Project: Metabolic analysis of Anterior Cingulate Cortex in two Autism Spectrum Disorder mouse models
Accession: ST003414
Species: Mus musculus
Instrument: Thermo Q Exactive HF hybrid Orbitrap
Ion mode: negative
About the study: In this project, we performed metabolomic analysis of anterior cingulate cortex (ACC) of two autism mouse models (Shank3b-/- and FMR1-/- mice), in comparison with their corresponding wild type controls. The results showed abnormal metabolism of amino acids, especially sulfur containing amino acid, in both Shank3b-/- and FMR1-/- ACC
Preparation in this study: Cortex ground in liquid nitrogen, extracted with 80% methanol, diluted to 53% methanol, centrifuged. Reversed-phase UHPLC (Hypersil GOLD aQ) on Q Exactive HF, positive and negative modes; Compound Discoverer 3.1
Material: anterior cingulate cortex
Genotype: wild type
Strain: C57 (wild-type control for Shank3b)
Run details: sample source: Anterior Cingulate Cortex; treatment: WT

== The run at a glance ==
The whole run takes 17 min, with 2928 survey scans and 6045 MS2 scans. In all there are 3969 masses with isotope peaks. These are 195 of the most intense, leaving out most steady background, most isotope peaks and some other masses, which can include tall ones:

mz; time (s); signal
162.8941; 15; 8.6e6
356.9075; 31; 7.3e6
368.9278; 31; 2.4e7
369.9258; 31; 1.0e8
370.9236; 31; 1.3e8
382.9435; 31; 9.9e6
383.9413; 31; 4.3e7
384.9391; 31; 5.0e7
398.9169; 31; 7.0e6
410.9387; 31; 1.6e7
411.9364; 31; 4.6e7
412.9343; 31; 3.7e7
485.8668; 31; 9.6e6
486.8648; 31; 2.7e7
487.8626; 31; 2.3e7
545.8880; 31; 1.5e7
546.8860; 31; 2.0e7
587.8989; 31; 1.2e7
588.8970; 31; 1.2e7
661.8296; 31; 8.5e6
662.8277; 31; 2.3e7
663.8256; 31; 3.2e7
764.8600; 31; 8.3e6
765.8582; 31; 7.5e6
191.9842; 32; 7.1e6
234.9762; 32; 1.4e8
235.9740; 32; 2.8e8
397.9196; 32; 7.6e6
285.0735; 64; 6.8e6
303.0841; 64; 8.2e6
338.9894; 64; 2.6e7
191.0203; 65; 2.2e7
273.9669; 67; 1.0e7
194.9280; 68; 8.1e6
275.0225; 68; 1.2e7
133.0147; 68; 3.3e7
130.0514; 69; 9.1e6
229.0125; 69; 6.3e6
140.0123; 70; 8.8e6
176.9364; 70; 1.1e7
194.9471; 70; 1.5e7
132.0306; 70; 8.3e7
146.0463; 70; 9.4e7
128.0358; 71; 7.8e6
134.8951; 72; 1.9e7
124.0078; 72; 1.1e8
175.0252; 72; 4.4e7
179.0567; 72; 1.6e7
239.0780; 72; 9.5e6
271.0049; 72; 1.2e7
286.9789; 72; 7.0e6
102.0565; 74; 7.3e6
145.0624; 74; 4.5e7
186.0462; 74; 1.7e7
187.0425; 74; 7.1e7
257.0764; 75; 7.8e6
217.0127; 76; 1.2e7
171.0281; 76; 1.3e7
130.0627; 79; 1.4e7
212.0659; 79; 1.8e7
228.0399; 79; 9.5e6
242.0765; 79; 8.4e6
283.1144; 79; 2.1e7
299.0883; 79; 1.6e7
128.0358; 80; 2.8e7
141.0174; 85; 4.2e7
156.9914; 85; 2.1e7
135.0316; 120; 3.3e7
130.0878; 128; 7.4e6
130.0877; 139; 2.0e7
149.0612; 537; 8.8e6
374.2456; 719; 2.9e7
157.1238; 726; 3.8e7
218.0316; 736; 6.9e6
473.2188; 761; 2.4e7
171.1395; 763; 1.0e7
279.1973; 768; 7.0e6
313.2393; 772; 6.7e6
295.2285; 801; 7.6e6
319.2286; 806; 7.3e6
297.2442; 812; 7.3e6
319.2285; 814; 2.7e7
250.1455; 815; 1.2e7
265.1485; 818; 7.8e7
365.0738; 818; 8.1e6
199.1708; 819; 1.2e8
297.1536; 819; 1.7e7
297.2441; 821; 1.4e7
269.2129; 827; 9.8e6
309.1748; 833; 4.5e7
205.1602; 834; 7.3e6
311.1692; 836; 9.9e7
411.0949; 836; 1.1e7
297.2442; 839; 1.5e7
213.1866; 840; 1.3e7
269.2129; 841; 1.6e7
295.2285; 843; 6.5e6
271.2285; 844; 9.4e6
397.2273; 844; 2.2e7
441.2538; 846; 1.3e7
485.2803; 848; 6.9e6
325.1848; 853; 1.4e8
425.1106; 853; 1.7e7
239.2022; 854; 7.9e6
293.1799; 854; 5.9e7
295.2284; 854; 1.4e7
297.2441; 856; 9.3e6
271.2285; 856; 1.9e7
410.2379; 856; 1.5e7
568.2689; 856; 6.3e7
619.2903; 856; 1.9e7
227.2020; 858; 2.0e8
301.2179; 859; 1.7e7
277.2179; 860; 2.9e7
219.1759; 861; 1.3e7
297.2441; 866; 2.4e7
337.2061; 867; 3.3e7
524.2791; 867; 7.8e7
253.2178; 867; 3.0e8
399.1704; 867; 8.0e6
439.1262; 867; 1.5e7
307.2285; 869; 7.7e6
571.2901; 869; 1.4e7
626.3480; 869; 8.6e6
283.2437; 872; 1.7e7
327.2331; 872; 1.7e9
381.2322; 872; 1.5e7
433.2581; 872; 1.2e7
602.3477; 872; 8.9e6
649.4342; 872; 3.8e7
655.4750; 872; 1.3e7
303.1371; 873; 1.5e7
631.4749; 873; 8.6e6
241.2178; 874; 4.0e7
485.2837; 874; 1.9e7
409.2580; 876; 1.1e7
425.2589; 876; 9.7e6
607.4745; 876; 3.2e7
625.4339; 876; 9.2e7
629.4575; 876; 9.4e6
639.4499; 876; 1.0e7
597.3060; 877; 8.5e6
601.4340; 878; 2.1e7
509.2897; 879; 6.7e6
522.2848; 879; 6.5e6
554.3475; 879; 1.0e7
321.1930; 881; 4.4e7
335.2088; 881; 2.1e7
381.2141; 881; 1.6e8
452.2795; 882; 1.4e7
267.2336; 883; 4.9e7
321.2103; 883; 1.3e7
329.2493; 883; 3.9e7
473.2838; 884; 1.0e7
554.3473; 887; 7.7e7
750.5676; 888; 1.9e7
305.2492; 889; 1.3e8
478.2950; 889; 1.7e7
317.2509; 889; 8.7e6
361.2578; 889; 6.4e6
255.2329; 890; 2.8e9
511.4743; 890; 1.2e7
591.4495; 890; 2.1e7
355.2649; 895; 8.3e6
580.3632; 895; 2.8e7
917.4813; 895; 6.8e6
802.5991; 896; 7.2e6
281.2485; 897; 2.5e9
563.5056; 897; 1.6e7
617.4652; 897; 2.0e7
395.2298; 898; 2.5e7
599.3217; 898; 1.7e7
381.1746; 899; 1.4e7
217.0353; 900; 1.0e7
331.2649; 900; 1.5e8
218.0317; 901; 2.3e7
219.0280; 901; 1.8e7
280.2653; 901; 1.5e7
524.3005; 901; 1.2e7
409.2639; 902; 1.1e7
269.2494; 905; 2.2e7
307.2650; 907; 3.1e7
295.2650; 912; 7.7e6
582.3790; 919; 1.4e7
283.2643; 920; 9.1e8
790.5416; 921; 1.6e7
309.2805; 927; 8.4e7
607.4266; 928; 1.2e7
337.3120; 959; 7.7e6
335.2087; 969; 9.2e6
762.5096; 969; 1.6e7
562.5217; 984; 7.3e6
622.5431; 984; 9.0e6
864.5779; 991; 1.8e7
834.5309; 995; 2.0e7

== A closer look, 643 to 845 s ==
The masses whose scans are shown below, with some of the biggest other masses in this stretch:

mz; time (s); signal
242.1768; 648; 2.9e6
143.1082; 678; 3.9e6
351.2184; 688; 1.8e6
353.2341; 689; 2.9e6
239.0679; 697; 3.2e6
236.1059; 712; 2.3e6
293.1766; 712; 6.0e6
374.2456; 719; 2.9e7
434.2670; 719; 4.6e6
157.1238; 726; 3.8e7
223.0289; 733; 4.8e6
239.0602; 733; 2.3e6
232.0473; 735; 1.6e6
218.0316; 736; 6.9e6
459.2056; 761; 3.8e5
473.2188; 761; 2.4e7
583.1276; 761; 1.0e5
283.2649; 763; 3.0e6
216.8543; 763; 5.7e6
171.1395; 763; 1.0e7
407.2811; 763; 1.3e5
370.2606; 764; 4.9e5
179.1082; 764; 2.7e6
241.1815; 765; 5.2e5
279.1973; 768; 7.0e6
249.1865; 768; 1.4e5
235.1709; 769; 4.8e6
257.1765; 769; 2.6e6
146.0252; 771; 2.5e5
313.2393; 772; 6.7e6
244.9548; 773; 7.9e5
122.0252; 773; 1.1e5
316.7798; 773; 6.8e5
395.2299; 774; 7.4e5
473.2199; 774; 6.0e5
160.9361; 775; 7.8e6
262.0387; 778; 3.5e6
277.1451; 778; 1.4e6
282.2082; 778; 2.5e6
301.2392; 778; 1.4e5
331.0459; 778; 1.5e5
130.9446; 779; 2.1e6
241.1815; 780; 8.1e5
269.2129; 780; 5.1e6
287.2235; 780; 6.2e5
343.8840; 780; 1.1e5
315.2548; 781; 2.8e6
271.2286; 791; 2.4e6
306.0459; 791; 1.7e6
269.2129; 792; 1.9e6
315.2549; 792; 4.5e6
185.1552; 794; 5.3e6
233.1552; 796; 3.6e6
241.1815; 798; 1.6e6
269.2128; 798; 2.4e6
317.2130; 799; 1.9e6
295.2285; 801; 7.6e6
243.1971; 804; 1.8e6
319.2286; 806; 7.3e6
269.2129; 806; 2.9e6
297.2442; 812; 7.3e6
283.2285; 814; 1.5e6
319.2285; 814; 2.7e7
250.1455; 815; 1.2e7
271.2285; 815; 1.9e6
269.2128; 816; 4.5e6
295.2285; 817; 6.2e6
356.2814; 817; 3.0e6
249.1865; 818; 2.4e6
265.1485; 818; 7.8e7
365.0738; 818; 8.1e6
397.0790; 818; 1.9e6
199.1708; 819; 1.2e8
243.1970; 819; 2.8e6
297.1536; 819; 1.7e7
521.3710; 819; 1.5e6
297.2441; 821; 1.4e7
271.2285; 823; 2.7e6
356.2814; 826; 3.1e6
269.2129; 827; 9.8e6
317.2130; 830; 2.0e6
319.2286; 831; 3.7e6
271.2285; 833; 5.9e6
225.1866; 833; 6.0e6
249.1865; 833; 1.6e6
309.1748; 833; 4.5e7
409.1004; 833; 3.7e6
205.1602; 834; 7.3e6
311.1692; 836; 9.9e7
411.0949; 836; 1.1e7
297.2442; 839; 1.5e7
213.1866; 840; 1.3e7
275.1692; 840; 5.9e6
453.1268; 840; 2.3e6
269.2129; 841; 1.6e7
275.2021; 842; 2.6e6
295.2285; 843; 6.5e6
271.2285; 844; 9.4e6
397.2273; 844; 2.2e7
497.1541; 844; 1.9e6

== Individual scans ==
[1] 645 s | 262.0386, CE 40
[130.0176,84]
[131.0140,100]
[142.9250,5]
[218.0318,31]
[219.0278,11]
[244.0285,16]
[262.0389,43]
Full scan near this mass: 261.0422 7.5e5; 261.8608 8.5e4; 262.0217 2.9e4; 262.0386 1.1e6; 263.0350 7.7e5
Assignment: Likely metal adduct ion.

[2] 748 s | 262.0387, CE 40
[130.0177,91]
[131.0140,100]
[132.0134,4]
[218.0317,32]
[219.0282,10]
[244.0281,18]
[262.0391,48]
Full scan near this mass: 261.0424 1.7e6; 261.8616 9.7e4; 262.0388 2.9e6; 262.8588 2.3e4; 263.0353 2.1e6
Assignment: Likely metal adduct ion.

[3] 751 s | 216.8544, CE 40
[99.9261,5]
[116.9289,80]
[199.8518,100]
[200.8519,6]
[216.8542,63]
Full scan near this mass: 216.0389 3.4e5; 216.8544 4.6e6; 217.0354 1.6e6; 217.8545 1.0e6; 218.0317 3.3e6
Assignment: Likely inorganic or metal-containing ion.

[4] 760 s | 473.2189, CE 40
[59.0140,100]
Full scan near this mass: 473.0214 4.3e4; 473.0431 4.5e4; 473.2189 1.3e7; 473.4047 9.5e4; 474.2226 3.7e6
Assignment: Ion formula probably C26H33O8-. This scan alone may not settle the call.
Fragment ions: 59.0140 C2H3O2-

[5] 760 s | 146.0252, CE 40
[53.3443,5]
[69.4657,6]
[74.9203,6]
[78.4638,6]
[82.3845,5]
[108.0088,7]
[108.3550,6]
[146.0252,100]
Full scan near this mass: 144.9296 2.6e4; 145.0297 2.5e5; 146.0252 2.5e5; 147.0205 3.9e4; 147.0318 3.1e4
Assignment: Ion formula probably C8H4NO2-. This scan alone may not settle the call.

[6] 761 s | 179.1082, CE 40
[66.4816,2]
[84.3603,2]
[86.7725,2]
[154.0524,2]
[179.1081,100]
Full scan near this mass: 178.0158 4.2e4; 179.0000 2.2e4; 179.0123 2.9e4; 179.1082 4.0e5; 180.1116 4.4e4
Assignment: Ion formula C11H15O2-; adduct and structure open. This scan alone may not settle the call.

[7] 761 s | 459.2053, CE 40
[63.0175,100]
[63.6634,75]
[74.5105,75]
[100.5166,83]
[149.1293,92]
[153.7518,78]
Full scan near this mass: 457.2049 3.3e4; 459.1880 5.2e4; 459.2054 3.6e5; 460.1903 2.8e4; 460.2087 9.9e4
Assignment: Ion formula probably C25H31O8-. This scan alone may not settle the call. Some main peaks are unassigned, so the spectrum may be mixed.

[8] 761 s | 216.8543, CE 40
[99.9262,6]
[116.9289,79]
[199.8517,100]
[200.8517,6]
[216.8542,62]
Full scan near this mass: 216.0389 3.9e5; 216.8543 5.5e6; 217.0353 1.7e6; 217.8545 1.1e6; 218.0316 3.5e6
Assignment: Likely inorganic or metal-containing ion.

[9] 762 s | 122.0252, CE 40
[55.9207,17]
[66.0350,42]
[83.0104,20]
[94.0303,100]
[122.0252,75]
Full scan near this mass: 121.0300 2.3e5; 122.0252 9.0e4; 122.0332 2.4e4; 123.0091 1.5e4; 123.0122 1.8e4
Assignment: Likely formula C6H5NO2 ([M-H]-, ion C6H4NO2-).
Ranked candidates for C6H5NO2 [M-H]-: 1-ethenylpyrrole-2,3-dione, C=CN1C=CC(=O)C1=O (0.07); 3H-pyrrole-2,4-dicarbaldehyde, O=CC1=CN=C(C=O)C1 (0.03); 2-oxo-2-(1H-pyrrol-2-yl)acetaldehyde, O=CC(=O)c1ccc[nH]1 (0.03); not listed (0.87)
Fragment ions: 66.0350 C4H4N- (loss of C2O2); 94.0303 C5H4NO- (loss of CO); 122.0252 C6H4NO2- precursor

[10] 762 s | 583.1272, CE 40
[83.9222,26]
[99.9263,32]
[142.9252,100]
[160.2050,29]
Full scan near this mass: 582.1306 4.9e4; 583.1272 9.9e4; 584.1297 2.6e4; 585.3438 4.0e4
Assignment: Likely inorganic or metal-containing ion.

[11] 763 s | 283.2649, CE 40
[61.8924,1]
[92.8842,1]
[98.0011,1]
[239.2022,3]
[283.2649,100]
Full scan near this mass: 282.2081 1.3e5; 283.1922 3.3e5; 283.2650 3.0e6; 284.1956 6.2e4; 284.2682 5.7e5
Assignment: Ion formula C18H35O2-; adduct and structure open.
Fragment ions: 239.2022 C15H27O2- (loss of C3H8); 283.2649 C18H35O2- precursor

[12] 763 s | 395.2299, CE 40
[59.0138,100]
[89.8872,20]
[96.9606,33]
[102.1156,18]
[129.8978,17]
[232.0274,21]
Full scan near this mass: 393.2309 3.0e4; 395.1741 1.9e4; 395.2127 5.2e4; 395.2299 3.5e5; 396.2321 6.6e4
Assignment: Ion formula probably C18H35O9-. This scan alone may not settle the call.

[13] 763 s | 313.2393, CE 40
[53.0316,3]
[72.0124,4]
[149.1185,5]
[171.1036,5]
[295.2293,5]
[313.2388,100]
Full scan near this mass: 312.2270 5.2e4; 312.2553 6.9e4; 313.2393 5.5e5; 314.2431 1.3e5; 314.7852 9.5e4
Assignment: Likely formula C18H34O4 ([M-H]-, ion C18H33O4-).
Fragment ions: 149.1185 C7H17O3- (loss of C11H16O); 171.1036 C9H15O3- (loss of C9H18O); 295.2293 C18H31O3- (loss of H2O); 313.2388 C18H33O4- precursor

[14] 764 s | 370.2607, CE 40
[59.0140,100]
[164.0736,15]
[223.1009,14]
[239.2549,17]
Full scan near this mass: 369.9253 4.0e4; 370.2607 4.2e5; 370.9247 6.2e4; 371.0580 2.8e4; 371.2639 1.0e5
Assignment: Ion formula probably C20H36NO5-.
Fragment ions: 59.0140 C2H3O2-

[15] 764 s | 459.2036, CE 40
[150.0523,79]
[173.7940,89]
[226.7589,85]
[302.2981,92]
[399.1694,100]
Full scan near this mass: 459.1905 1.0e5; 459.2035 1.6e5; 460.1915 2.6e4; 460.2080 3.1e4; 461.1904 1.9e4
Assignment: Ion formula probably C25H31O8-. This scan alone may not settle the call. Some main peaks are unassigned, so the spectrum may be mixed.

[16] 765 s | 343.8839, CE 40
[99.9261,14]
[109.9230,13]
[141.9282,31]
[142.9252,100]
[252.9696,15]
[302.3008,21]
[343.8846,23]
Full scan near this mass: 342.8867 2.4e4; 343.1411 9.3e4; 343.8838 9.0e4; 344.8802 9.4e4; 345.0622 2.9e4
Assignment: Likely inorganic or metal-containing ion. The spectrum may be mixed.

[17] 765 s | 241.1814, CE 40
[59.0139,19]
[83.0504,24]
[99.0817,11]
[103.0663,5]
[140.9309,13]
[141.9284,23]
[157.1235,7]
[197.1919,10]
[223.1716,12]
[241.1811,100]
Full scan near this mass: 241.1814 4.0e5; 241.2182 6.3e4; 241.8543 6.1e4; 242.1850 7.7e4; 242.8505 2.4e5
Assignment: Likely formula C14H26O3 ([M-H]-, ion C14H25O3-). Class: Fatty Acyls.
Fragment ions: 59.0139 C2H3O2- (loss of C12H22O); 83.0504 C5H7O- (loss of C9H18O2); 99.0817 C6H11O- (loss of C8H14O2); 157.1235 C9H17O2- (loss of C5H8O); 197.1919 C13H25O- (loss of CO2); 223.1716 C14H23O2- (loss of H2O); 241.1811 C14H25O3- precursor

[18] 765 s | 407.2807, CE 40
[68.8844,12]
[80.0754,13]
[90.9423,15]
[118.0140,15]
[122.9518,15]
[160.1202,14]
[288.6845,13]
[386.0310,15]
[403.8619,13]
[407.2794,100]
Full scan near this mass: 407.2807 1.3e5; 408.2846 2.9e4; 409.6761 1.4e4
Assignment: Ion formula probably C24H39O5-. This scan alone may not settle the call. Some main peaks are unassigned, so the spectrum may be mixed.

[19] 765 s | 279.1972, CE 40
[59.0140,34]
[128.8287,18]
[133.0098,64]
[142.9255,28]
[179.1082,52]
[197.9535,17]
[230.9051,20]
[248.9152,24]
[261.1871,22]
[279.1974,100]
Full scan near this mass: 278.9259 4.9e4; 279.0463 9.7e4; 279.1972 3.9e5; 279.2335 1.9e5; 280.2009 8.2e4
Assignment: Ion formula C17H27O3-; adduct and structure open.

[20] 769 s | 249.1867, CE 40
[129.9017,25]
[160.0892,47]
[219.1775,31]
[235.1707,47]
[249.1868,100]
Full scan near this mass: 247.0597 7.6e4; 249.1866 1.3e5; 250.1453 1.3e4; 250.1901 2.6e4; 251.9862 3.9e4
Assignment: Ion formula C16H25O2-; adduct and structure open.
Fragment ions: 160.0892 C11H12O-•; 235.1707 C15H23O2- (loss of CH2); 249.1868 C16H25O2- precursor

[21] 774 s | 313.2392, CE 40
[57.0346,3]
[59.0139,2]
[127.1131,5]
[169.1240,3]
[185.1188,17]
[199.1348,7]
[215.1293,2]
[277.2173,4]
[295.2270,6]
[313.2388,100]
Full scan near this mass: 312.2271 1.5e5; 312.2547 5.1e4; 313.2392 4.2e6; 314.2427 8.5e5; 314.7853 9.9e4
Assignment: Likely formula C18H34O4 ([M-H]-, ion C18H33O4-).
Ranked candidates for C18H34O4 [M-H]-: CCCCCCC1OC1C(O)CCCCCCCCC(=O)O (in silico) (0.15); 8-[3-(1-hydroxyoctyl)oxiran-2-yl]octanoic acid, CCCCCCCC(O)C1OC1CCCCCCCC(=O)O (0.03); not listed (0.82)
Fragment ions: 57.0346 C3H5O-; 59.0139 C2H3O2-; 127.1131 C8H15O- (loss of C10H18O3); 169.1240 C10H17O2- (loss of C8H16O2); 185.1188 C10H17O3- (loss of C8H16O); 199.1348 C11H19O3- (loss of C7H14O); 215.1293 C11H19O4- (loss of C7H14); 277.2173 C18H29O2- (loss of 2 H2O); 313.2388 C18H33O4- precursor

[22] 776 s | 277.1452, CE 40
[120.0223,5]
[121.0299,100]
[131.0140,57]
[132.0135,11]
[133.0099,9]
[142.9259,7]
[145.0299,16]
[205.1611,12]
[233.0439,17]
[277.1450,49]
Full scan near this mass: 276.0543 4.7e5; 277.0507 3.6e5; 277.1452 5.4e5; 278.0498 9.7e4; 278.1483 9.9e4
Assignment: Likely formula C16H22O4 ([M-H]-, ion C16H21O4-). Class: Benzene and substituted derivatives.
Ranked candidates for C16H22O4 [M-H]-: Mono(2-ethylhexyl) terephthalate, CCCCC(CC)COC(=O)c1ccc(C(=O)O)cc1 (0.29); 3-(2-ethylhexoxycarbonyl)benzoic acid, CCCCC(CC)COC(=O)c1cccc(C(=O)O)c1 (0.05); 4-octoxycarbonylbenzoic acid, CCCCCCCCOC(=O)c1ccc(C(=O)O)cc1 (0.04); not listed (0.62)
Fragment ions: 121.0299 C7H5O2- (loss of C9H16O2); 145.0299 C9H5O2- (loss of C7H16O2); 205.1611 C14H21O- (loss of C2O3); 277.1450 C16H21O4- precursor

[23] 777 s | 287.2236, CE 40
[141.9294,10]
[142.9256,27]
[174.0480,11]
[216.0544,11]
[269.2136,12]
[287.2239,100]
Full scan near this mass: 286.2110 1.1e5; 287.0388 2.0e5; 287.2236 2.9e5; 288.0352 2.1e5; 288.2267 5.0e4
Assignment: Ion formula probably C16H31O4-.

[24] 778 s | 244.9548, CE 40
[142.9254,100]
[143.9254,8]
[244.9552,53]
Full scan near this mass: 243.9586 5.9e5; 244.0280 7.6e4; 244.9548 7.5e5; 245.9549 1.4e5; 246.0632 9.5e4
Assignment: Best formula C5H6BrF3N2O as [M-H]-; not identified further.
Fragment ions: 142.9254 C3BrN2-; 244.9552 C5H5BrF3N2O- precursor

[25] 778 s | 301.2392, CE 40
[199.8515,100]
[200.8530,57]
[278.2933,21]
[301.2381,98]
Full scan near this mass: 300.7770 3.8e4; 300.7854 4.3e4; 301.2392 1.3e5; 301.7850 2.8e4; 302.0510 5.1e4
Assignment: Ion formula C17H33O4-; adduct and structure open. Some main peaks are unassigned, so the spectrum may be mixed. The spectrum may be mixed.

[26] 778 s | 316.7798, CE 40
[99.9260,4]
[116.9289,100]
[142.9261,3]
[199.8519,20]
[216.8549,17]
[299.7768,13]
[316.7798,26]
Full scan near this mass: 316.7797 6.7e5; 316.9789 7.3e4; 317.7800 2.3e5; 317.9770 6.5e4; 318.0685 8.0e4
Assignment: Likely inorganic or metal-containing ion.

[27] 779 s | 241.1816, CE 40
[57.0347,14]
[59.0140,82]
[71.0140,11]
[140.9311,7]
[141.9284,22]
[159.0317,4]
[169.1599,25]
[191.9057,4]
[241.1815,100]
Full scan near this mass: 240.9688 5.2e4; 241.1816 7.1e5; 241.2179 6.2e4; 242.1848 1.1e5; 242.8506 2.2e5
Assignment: Likely formula C14H26O3 ([M-H]-, ion C14H25O3-). Class: Fatty Acyls.
Ranked candidates for C14H26O3 [M-H]-: 5-oxotetradecanoic acid, CCCCCCCCCC(=O)CCCC(=O)O (0.48); 4,8-dimethyl-7-oxododecanoic acid, CCCCC(C)C(=O)CCC(C)CCC(=O)O (0.09); not listed (0.43)
Fragment ions: 57.0347 C3H5O- (loss of C11H20O2); 59.0140 C2H3O2- (loss of C12H22O); 71.0140 C3H3O2- (loss of C11H22O); 169.1599 C11H21O- (loss of C3H4O2); 241.1815 C14H25O3- precursor

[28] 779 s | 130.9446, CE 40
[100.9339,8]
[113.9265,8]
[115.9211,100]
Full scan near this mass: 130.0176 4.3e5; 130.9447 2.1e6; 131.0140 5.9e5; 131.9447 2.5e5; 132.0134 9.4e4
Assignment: Likely inorganic or metal-containing ion.

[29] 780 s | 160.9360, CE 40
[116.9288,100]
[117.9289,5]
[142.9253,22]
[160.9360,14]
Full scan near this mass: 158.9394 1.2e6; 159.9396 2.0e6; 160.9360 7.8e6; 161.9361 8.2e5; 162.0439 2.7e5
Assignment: Likely inorganic or metal-containing ion.

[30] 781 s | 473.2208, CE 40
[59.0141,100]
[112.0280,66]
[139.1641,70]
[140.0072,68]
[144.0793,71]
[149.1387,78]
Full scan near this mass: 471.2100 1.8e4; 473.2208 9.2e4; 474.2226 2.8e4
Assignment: Ion formula probably C27H29N4O4-.
Ranked candidates for C27H30N4O4 [M-H]-: Darexaban, COc1ccc(C(=O)Nc2cccc(O)c2NC(=O)c2ccc(N3CCCN(C)CC3)cc2)cc1 (0.27); not listed (0.73)
Fragment ions: 59.0141 C2H3O2-; 112.0280 C4H4N2O2-•

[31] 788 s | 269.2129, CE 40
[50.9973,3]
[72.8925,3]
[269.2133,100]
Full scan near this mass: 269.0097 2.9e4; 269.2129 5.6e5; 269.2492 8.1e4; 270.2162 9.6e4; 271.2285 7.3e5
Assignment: Ion formula C16H29O3-; adduct and structure open. This scan alone may not settle the call.

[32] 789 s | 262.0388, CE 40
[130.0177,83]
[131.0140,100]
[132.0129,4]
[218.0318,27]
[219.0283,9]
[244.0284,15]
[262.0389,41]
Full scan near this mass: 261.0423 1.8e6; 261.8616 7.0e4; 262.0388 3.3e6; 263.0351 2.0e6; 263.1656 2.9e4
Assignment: Likely metal adduct ion.

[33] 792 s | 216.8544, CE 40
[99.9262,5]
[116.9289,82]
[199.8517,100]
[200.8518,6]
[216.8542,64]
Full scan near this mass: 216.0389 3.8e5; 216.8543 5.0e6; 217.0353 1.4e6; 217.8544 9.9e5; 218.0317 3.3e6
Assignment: Likely inorganic or metal-containing ion.

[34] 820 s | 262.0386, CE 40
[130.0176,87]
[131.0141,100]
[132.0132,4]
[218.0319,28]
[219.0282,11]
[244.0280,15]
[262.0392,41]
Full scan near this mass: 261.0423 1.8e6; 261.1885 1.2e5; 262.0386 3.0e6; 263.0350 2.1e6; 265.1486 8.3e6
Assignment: Likely metal adduct ion.

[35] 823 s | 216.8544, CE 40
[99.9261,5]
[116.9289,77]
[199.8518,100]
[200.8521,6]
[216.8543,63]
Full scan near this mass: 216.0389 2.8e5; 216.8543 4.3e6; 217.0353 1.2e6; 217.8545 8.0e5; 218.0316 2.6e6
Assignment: Likely inorganic or metal-containing ion.

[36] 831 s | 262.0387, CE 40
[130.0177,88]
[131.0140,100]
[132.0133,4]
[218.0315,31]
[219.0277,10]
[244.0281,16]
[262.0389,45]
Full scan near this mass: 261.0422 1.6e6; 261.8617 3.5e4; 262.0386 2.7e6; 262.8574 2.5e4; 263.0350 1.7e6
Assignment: Likely metal adduct ion.

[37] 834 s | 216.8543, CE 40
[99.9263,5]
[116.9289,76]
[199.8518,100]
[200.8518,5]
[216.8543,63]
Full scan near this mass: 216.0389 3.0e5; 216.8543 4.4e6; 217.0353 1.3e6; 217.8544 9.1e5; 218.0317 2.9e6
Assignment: Likely inorganic or metal-containing ion.

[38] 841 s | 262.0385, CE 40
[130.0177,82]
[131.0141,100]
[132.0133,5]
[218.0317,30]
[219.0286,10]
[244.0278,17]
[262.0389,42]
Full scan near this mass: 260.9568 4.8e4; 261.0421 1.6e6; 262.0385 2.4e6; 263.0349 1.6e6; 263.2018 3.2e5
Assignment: Likely metal adduct ion.

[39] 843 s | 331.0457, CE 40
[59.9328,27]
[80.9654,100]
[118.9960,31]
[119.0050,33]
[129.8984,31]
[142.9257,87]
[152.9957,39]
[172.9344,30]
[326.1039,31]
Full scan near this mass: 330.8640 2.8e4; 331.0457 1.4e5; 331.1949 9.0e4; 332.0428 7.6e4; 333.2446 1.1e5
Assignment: Likely inorganic or metal-containing ion.

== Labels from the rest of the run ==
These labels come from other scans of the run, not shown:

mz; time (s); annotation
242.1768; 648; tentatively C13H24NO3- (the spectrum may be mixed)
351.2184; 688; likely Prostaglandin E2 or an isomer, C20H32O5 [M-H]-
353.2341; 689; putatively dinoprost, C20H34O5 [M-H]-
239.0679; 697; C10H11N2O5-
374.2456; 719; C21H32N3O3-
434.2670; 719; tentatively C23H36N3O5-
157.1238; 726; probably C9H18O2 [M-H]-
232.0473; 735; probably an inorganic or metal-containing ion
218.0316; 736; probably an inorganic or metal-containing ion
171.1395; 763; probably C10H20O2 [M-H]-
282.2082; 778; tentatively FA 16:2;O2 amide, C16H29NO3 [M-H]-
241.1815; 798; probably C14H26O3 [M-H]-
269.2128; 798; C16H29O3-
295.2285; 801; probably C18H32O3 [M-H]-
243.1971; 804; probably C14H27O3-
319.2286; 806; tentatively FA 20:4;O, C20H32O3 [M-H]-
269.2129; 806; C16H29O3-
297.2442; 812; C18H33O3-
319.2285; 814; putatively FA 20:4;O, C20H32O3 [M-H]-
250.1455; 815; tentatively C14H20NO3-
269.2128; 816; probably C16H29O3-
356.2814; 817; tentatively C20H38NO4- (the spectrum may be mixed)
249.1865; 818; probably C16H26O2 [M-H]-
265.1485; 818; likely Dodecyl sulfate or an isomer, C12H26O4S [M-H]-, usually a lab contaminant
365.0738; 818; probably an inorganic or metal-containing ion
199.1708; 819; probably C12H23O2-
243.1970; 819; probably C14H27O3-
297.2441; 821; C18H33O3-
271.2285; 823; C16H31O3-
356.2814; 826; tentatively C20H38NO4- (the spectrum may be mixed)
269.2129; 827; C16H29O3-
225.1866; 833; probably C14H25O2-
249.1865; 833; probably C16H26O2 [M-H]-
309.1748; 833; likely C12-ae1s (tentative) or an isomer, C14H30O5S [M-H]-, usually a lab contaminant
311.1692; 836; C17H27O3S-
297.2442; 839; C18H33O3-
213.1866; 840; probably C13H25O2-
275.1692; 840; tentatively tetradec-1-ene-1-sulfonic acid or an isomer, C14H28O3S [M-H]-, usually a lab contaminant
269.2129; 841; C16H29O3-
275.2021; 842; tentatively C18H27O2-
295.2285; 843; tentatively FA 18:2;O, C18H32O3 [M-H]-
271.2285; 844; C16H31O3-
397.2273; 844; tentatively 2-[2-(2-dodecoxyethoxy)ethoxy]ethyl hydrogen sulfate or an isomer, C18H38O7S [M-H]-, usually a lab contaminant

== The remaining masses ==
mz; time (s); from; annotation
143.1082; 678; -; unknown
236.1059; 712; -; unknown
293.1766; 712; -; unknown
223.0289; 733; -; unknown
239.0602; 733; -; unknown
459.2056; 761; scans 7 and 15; tentatively C25H31O8- (the spectrum may be mixed)
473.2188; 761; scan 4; tentatively C26H33O8-
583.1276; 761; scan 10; probably an inorganic or metal-containing ion
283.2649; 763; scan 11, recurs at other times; C18H35O2- (perhaps background, or a peak's tail)
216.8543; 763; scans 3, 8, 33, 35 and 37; probably an inorganic or metal-containing ion
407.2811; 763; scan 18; tentatively C24H39O5- (the spectrum may be mixed)
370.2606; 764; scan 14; tentatively C20H36NO5-
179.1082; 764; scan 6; probably C11H15O2-
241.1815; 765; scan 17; probably C14H26O3 [M-H]-
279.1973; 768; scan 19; probably C17H27O3-
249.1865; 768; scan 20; C16H25O2-
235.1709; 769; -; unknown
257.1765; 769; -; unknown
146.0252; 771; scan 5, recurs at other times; tentatively C8H4NO2- (perhaps background, or a peak's tail)
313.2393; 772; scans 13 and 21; probably C18H34O4 [M-H]-
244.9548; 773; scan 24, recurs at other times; probably C5H6BrF3N2O [M-H]- (perhaps background, or a peak's tail)
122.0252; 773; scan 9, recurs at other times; probably C6H5NO2 [M-H]- (perhaps background, or a peak's tail)
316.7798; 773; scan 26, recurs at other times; probably an inorganic or metal-containing ion (perhaps background, or a peak's tail)
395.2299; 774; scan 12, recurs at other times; tentatively C18H35O9- (perhaps background, or a peak's tail)
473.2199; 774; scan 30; tentatively C27H29N4O4-
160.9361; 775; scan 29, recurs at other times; probably an inorganic or metal-containing ion (perhaps background, or a peak's tail)
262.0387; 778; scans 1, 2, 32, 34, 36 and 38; probably a metal adduct ion
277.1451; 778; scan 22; probably C16H22O4 [M-H]-
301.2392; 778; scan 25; probably C17H33O4- (the spectrum may be mixed)
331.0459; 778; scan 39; probably an inorganic or metal-containing ion
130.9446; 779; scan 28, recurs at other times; probably an inorganic or metal-containing ion (perhaps background, or a peak's tail)
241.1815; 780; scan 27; probably C14H26O3 [M-H]-
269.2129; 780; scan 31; probably C16H29O3-
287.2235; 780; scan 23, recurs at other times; tentatively C16H31O4- (perhaps background, or a peak's tail)
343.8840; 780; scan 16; probably an inorganic or metal-containing ion
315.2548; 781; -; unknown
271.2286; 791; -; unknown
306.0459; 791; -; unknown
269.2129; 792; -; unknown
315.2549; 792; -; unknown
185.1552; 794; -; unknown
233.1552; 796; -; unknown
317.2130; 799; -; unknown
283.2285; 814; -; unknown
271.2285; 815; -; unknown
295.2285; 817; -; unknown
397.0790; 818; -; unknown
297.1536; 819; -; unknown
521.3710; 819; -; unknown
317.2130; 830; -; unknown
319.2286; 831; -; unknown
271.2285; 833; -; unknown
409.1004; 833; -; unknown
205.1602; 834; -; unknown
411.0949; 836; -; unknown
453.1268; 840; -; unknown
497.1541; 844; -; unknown